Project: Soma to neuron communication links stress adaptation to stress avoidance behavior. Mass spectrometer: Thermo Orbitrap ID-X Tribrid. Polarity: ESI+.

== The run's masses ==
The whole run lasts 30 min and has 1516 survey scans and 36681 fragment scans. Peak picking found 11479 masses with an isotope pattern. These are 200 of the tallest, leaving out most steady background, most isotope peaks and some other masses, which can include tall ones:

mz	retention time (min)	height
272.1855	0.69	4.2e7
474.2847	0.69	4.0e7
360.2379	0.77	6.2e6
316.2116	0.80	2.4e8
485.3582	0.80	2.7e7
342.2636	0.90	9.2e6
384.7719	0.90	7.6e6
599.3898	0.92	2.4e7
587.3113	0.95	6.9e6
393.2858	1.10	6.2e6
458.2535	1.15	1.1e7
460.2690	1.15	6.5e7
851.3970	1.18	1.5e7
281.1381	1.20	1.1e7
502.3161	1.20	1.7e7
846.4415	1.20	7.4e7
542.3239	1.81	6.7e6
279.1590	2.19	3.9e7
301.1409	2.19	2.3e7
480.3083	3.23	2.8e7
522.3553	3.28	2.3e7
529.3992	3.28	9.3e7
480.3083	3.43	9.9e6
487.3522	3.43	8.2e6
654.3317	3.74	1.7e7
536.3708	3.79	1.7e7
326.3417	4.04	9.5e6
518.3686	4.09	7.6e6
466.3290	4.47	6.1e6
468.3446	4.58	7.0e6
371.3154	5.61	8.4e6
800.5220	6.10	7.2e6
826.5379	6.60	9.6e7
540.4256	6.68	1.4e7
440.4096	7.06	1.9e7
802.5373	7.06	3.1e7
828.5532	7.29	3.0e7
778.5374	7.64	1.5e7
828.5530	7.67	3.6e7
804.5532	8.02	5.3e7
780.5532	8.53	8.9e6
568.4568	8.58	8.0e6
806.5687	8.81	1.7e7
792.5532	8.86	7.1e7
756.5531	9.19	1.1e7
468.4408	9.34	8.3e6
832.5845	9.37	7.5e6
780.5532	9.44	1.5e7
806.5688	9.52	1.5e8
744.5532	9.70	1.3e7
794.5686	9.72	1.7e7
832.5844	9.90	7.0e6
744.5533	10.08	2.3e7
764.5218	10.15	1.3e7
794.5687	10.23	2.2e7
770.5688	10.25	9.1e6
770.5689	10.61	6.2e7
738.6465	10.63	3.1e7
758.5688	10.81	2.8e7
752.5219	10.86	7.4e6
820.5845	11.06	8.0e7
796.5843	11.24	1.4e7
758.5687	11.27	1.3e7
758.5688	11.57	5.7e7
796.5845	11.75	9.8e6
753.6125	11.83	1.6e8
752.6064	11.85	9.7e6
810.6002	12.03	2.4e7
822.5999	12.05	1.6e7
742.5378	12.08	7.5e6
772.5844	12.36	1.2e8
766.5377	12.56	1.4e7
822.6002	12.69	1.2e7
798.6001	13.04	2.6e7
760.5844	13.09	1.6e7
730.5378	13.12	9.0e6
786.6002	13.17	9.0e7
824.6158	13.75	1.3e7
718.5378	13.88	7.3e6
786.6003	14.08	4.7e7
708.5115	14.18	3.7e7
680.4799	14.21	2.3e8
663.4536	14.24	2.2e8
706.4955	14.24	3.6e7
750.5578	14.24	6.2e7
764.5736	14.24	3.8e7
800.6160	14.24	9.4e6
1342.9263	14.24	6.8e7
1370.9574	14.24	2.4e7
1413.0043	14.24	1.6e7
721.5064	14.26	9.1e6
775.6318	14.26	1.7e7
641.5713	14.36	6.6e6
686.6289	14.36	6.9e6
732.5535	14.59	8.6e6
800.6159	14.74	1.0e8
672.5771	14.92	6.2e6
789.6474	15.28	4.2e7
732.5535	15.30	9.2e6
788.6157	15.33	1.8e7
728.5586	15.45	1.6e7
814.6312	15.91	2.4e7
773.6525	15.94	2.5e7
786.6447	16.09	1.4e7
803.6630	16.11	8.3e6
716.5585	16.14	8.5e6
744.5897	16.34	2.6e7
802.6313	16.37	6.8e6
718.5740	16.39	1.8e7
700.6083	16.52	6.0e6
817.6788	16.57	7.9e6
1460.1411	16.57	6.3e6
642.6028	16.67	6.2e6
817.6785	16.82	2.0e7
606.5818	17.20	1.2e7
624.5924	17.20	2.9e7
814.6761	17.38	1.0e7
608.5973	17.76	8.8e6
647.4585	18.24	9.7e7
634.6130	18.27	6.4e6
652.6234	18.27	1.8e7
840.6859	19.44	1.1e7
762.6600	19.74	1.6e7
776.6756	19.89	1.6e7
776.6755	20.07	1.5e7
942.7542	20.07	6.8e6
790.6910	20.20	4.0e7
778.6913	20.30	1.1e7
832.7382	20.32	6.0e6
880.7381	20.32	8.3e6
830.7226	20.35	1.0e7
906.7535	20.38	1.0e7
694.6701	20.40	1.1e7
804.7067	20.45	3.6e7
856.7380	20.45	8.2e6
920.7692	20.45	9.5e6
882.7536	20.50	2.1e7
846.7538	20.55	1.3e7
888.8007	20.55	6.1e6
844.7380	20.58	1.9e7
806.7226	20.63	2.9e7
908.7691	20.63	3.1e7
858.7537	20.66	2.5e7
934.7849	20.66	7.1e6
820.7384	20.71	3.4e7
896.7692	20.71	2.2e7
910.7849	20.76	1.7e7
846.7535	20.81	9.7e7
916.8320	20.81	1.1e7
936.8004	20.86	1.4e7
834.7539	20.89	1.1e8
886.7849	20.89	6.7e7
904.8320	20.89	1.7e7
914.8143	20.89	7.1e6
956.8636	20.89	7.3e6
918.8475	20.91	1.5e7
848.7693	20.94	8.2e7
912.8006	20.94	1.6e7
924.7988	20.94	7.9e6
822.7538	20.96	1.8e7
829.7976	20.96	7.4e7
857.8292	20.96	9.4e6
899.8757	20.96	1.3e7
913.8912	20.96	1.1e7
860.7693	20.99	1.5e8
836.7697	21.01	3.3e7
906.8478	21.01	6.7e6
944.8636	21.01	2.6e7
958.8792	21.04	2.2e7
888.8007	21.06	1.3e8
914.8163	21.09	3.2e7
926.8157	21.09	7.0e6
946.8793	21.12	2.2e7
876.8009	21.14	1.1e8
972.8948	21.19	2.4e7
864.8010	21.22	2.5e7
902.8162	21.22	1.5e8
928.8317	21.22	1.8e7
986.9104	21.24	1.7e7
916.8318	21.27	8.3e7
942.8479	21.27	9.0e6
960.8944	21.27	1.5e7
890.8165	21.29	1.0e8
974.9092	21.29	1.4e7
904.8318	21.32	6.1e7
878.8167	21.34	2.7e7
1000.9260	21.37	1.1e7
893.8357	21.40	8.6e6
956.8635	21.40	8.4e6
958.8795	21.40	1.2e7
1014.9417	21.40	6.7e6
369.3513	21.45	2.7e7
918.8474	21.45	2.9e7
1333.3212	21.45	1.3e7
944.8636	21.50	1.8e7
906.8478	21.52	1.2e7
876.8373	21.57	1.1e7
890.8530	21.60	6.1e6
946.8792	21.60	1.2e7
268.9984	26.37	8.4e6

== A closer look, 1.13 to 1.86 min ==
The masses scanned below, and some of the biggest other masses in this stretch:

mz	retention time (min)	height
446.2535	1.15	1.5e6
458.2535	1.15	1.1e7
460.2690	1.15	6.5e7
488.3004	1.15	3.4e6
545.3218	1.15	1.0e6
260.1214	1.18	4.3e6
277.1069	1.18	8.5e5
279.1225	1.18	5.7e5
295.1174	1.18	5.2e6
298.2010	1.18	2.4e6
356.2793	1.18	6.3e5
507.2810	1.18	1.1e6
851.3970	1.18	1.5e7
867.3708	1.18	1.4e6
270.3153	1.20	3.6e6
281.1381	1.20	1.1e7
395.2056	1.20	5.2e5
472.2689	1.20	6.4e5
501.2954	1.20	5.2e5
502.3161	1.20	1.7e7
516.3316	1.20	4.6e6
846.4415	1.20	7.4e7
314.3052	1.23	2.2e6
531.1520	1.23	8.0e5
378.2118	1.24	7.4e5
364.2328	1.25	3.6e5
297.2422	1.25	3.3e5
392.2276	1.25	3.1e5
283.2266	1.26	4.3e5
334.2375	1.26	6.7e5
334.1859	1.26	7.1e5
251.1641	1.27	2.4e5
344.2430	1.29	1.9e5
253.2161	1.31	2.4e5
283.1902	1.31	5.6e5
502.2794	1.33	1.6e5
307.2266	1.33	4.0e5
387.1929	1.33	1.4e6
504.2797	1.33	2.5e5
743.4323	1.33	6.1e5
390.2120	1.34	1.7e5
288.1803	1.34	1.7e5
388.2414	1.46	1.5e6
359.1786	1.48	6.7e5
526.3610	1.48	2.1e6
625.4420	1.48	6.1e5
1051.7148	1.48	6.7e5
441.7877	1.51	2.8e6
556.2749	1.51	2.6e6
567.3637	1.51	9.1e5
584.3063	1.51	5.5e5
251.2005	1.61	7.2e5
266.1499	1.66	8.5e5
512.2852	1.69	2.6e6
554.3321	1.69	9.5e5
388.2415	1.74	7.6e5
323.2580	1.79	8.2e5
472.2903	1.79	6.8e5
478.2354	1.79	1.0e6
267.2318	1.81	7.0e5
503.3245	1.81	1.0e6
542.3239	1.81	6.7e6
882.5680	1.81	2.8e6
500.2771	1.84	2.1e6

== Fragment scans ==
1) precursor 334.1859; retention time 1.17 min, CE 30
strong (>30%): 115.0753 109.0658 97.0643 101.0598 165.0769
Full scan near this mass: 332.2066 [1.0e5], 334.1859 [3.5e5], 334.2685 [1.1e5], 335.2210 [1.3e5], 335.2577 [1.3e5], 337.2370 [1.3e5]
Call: Best ion formula, uncertain: C15H28NO7+. A better scan would help confirm this. Estimated probability 0.74.
Peak assignments: 115.0753 C6H11O2+; 101.0598 C5H9O2+; 97.0643 C6H9O+

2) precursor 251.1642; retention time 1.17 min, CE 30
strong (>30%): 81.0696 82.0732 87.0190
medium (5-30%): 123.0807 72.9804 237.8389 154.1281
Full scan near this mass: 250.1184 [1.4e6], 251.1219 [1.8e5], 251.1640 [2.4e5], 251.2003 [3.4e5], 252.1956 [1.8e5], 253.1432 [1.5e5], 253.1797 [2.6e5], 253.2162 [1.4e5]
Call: The ion is C15H23O3+. The spectrum may be mixed.

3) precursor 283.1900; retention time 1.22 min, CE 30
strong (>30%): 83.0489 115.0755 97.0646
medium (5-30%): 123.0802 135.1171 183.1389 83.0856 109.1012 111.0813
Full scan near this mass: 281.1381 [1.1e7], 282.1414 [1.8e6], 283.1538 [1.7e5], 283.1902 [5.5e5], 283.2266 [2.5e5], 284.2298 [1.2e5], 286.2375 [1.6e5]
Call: Best ion formula, uncertain: C16H27O4+. Estimated probability 0.69.
Peak assignments: 135.1171 C10H15+; 123.0802 C8H11O+; 115.0755 C6H11O2+; 109.1012 C8H13+; 97.0646 C6H9O+; 83.0856 C6H11+; 83.0489 C5H7O+

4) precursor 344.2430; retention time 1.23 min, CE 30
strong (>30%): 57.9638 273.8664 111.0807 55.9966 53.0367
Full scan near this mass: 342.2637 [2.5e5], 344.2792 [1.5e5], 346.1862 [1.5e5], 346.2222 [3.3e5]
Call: The ion is C18H34NO5+. A better scan would help confirm this. Much of the strong signal is not assigned to this ion.

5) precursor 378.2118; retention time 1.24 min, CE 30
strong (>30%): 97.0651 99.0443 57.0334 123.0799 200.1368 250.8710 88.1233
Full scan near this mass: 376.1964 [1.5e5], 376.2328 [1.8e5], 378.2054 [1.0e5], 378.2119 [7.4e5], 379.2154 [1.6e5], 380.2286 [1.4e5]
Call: Best ion formula, uncertain: C17H32NO8+. A better scan would help confirm this. Estimated probability 0.78.
Peak assignments: 123.0799 C8H11O+; 99.0443 C5H7O2+; 97.0651 C6H9O+; 57.0334 C3H5O+

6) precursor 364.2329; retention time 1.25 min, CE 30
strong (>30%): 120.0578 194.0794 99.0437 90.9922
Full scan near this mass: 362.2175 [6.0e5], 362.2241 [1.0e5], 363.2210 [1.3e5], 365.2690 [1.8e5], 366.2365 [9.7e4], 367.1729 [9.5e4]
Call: Best ion formula, uncertain: C17H34NO7+. Another ion of the same compound would help confirm this.

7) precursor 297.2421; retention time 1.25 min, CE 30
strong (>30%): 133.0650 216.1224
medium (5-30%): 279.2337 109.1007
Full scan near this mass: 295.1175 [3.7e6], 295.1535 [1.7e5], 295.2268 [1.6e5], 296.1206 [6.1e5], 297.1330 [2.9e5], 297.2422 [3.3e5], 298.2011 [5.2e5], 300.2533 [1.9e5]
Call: Tentatively the lipid FA 18:2;O (C18H32O3, [M+H]+). Estimated probability 0.63.
Peak assignments: 133.0650 C9H9O+; 109.1007 C8H13+

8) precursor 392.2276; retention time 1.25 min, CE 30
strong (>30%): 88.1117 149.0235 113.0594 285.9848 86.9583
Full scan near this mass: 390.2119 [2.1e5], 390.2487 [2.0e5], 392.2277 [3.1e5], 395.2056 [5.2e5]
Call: Best ion formula, uncertain: C18H34NO8+. A better scan would help confirm this. Estimated probability 0.73.
Peak assignments: 149.0235 C8H5O3+; 113.0594 C6H9O2+; 88.1117 C5H14N+

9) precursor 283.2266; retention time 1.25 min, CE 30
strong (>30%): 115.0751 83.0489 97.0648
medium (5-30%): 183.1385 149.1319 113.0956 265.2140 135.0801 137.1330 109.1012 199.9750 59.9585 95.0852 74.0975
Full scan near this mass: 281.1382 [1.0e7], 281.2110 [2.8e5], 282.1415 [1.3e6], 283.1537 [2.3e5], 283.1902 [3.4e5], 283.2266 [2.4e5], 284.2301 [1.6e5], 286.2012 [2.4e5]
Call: Small ions: 149.1319 C11H17+, 115.0751 C6H11O2+, 113.0956 C7H13O+, 109.1012 C8H13+, 97.0648 C6H9O+, 95.0852 C7H11+, 83.0489 C5H7O+. No formula scored well. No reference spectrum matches. The spectrum may be mixed.

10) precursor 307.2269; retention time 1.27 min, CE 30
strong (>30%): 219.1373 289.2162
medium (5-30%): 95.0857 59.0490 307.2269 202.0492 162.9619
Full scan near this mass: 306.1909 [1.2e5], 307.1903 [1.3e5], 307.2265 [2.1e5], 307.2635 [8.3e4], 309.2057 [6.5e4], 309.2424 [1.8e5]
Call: C19H31O3+; most likely C19H30O3 as [M+H]+. No structure assigned. Estimated probability 0.88.
Peak assignments: 307.2269 C19H31O3+ (precursor); 289.2162 C19H29O2+ (loss of H2O); 219.1373 C14H19O2+ (loss of C5H12O); 95.0857 C7H11+; 59.0490 C3H7O+

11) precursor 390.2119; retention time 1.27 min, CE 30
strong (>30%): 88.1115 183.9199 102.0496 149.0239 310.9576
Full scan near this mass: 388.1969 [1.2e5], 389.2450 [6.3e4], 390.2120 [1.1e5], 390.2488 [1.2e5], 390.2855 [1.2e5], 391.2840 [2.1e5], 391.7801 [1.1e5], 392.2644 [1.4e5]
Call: Best ion formula, uncertain: C18H32NO8+. A better scan would help confirm this. Estimated probability 0.80. The spectrum may be mixed.
Peak assignments: 149.0239 C8H5O3+

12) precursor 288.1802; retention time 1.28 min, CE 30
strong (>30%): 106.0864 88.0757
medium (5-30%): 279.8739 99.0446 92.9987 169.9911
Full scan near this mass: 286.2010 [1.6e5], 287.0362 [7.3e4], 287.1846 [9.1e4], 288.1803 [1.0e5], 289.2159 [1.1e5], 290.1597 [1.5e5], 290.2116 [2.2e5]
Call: The ion is C14H26NO5+. Estimated probability 0.97.
Peak assignments: 106.0864 C4H12NO2+; 99.0446 C5H7O2+; 88.0757 C4H10NO+

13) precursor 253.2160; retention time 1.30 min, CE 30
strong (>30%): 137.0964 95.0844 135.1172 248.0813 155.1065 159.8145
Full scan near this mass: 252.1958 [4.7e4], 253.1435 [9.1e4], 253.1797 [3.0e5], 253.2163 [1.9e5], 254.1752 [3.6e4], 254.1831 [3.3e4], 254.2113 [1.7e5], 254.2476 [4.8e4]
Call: The ion is C16H29O2+. Estimated probability 0.98.
Candidates for C16H28O2 [M+H]+, with the chance of each: 41% Cioteronel, CCC(CCCCC1CCC2CC(=O)CC12)OC; 23% O=C1CCCCC=CCCCCCCCCCO1; 4% 3,7-Dimethyl-2,6-octadienyl hexanoate, CCCCCC(=O)OCC=C(C)CCC=C(C)C; 32% other
Peak assignments: 155.1065 C9H15O2+ (loss of C7H14); 137.0964 C9H13O+; 135.1172 C10H15+; 95.0844 C7H11+

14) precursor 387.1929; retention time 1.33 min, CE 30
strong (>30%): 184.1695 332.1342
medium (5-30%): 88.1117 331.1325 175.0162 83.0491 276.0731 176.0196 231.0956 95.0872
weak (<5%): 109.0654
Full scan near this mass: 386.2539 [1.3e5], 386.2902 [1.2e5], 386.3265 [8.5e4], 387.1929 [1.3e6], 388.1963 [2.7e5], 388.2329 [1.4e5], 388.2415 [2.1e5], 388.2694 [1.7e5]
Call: Small ions: 88.1117 C5H14N+, 83.0491 C5H7O+. No formula scored well. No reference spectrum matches.

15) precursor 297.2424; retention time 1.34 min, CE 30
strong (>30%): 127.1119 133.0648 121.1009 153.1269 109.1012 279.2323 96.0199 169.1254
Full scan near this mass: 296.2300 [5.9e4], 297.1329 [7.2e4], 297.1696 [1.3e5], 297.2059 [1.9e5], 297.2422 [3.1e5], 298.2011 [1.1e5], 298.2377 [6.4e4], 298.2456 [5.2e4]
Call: The ion is C18H33O3+. Estimated probability 0.97.
Candidates for C18H32O3 [M+H]+, with the chance of each: 29% CCCCCCCC(=O)OC1CC2CCC1(C)OC2(C)C; 71% other
Peak assignments: 279.2323 C18H31O2+ (loss of H2O); 153.1269 C10H17O+; 133.0648 C9H9O+; 127.1119 C8H15O+; 121.1009 C9H13+; 109.1012 C8H13+; 96.0199 C5H4O2+•

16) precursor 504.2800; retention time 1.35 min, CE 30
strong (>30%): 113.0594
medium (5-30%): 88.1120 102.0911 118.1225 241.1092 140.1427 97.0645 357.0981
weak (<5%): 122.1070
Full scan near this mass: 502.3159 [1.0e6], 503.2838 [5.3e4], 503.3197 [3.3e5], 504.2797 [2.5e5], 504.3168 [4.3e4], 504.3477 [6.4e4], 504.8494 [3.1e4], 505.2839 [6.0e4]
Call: The ion is best explained as C24H42NO10+.
Peak assignments: 113.0594 C6H9O2+; 97.0645 C6H9O+

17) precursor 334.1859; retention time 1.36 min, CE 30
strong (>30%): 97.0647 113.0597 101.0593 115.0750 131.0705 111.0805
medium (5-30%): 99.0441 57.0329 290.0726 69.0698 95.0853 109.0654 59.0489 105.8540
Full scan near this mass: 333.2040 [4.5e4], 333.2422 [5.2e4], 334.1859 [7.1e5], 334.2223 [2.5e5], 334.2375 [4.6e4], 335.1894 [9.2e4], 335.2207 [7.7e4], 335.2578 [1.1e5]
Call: The ion is C15H28NO7+. Estimated probability 0.97.
Peak assignments: 131.0705 C6H11O3+; 115.0750 C6H11O2+; 113.0597 C6H9O2+; 111.0805 C7H11O+; 109.0654 C7H9O+; 101.0593 C5H9O2+; 99.0441 C5H7O2+; 97.0647 C6H9O+; 95.0853 C7H11+; 69.0698 C5H9+; 59.0489 C3H7O+; 57.0329 C3H5O+

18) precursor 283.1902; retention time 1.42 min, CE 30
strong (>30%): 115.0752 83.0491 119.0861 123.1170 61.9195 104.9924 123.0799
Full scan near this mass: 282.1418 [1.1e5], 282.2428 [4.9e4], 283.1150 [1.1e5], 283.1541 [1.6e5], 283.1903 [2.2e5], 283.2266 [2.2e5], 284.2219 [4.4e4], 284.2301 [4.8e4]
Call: Best ion formula, uncertain: C16H27O4+. Estimated probability 0.75. The spectrum may be mixed.
Candidates for C16H26O4 [M+H]+, with the chance of each: 9% COC1CCCC(OC(=O)C2CC3CC2C(C)C3C)O1; 91% other
Peak assignments: 123.1170 C9H15+; 123.0799 C8H11O+; 119.0861 C9H11+; 115.0752 C6H11O2+; 83.0491 C5H7O+

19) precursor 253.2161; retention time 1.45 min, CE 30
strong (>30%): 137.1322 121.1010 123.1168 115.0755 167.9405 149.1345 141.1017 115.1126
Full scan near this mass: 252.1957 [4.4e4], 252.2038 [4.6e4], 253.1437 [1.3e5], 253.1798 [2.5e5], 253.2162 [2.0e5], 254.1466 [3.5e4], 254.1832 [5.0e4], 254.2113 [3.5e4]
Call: Best ion formula, uncertain: C16H29O2+. Estimated probability 0.86. The spectrum may be mixed.
Candidates for C16H28O2 [M+H]+, with the chance of each: 16% 12-methoxy-3,7,11-trimethyldodeca-1,6,10-trien-3-ol, C=CC(C)(O)CCC=C(C)CCC=C(C)COC; 8% Linalyl hexanoate, C=CC(C)(CCC=C(C)C)OC(=O)CCCCC; 76% other
Peak assignments: 137.1322 C10H17+; 123.1168 C9H15+; 121.1010 C9H13+; 115.0755 C6H11O2+

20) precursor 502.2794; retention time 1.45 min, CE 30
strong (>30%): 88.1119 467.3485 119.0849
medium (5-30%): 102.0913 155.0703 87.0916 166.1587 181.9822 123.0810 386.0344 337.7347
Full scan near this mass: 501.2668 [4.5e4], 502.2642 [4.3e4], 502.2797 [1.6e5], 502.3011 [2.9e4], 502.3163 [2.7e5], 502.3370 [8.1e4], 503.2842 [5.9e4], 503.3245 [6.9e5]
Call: Small ions: 166.1587 C11H20N+, 155.0703 C8H11O3+, 119.0849 C9H11+, 102.0913 C5H12NO+, 88.1119 C5H14N+, 87.0916 C4H11N2+. No formula scored well. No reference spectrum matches. The spectrum may be mixed.

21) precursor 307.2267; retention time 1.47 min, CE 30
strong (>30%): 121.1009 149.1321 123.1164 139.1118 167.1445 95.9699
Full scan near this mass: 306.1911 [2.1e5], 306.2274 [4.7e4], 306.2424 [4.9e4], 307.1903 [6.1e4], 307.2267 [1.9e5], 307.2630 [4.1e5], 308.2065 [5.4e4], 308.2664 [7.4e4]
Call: Best ion formula, uncertain: C19H31O3+. Estimated probability 0.69. The spectrum may be mixed.
Peak assignments: 149.1321 C11H17+; 139.1118 C9H15O+; 123.1164 C9H15+; 121.1009 C9H13+

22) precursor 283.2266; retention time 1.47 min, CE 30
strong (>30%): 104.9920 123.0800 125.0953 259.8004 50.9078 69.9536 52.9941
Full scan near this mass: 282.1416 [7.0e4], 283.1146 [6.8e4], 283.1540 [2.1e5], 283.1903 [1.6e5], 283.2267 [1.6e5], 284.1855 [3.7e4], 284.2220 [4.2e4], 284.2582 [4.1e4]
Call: Best ion formula, uncertain: C17H31O3+. A better scan would help confirm this. Much of the strong signal is not assigned to this ion. The spectrum may be mixed.

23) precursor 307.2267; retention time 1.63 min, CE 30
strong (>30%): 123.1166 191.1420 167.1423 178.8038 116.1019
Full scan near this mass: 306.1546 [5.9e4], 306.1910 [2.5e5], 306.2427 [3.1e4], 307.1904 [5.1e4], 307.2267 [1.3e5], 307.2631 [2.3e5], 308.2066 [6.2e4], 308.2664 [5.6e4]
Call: The ion is C19H31O3+. Estimated probability 0.92.
Peak assignments: 191.1420 C13H19O+; 167.1423 C11H19O+; 123.1166 C9H15+

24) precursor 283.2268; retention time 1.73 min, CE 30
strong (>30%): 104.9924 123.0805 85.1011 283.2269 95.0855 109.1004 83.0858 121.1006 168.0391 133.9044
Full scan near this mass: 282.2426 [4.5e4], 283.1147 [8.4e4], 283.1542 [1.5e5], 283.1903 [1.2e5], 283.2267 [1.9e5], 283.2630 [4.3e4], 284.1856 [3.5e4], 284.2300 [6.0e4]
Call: Best ion formula, uncertain: C17H31O3+. A better scan would help confirm this. Estimated probability 0.85. The spectrum may be mixed.
Peak assignments: 283.2269 C17H31O3+ (precursor); 123.0805 C8H11O+; 121.1006 C9H13+; 109.1004 C8H13+; 95.0855 C7H11+; 85.1011 C6H13+; 83.0858 C6H11+

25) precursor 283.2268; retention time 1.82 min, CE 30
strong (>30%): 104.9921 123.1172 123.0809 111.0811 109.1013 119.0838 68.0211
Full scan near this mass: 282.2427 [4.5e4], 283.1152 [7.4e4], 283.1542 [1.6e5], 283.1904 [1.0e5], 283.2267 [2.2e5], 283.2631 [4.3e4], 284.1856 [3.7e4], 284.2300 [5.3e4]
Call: Best ion formula, uncertain: C17H31O3+. A better scan would help confirm this. Estimated probability 0.87. The spectrum may be mixed.
Candidates for C17H30O3 [M+H]+, with the chance of each: 14% CCC(C)(C)C(=O)OCOC1CC2CCC1(C)C2(C)C; 5% CCC(C)(C)C(=O)OCOC1C2(C)CCC(C2)C1(C)C; 81% other
Peak assignments: 123.1172 C9H15+; 123.0809 C8H11O+; 111.0811 C7H11O+; 109.1013 C8H13+

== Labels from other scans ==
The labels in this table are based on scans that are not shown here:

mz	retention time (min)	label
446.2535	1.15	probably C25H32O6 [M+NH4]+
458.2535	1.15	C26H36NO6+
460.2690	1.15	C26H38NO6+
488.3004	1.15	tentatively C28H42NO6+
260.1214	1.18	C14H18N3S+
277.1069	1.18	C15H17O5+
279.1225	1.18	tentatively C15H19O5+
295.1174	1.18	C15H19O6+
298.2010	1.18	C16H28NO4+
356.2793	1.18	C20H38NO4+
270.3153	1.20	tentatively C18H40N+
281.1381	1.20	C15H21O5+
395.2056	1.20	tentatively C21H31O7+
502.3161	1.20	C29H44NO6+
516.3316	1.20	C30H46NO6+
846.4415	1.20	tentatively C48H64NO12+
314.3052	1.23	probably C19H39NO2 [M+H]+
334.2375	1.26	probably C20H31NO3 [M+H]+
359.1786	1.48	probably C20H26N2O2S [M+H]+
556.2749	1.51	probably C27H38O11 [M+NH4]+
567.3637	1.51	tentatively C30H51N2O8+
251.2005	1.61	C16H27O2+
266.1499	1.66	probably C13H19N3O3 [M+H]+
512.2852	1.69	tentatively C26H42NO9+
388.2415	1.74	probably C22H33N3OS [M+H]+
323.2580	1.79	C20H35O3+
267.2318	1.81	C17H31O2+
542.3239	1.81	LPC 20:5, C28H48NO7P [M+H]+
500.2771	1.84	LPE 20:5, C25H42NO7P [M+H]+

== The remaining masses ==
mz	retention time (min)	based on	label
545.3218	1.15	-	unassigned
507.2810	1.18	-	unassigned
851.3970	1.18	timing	probably [M+Na]+ of the molecule that gives 846.4415 (tentatively C48H60O12)
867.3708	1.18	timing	probably [M+K]+ of the molecule that gives 846.4415 (tentatively C48H60O12)
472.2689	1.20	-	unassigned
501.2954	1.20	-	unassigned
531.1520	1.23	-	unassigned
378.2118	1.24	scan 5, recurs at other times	tentatively C17H32NO8+ (perhaps background, or a peak's tail)
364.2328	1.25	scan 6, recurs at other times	tentatively C17H34NO7+ (perhaps background, or a peak's tail)
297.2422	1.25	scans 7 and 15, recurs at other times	tentatively FA 18:2;O, C18H32O3 [M+H]+ (perhaps background, or a peak's tail)
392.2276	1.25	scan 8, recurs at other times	tentatively C18H34NO8+ (perhaps background, or a peak's tail)
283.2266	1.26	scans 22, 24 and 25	tentatively C17H31O3+ (the spectrum may be mixed)
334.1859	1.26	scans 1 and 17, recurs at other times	tentatively C15H28NO7+ (perhaps background, or a peak's tail)
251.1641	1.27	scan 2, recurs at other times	probably C15H23O3+ (the spectrum may be mixed) (perhaps background, or a peak's tail)
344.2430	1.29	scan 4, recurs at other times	probably C18H34NO5+ (the spectrum may be mixed) (perhaps background, or a peak's tail)
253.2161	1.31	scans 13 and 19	C16H29O2+
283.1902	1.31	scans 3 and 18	tentatively C16H27O4+
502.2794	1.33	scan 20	unassigned
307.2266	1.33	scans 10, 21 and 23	probably C19H30O3 [M+H]+
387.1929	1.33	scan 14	unassigned
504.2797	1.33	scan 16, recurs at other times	C24H42NO10+ (perhaps background, or a peak's tail)
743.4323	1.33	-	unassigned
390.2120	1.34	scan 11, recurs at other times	tentatively C18H32NO8+ (the spectrum may be mixed) (perhaps background, or a peak's tail)
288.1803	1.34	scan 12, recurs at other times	C14H26NO5+ (perhaps background, or a peak's tail)
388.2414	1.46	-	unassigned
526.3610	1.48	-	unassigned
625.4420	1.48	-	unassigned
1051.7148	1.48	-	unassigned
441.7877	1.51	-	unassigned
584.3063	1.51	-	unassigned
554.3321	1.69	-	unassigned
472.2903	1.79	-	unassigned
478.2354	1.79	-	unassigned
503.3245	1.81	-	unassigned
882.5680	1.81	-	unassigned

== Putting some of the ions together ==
- At 1.20 min, 3 masses probably come from one molecule, C48H60O12: 846.4415 [M+NH4]+, 851.3970 [M+Na]+ and 867.3708 [M+K]+.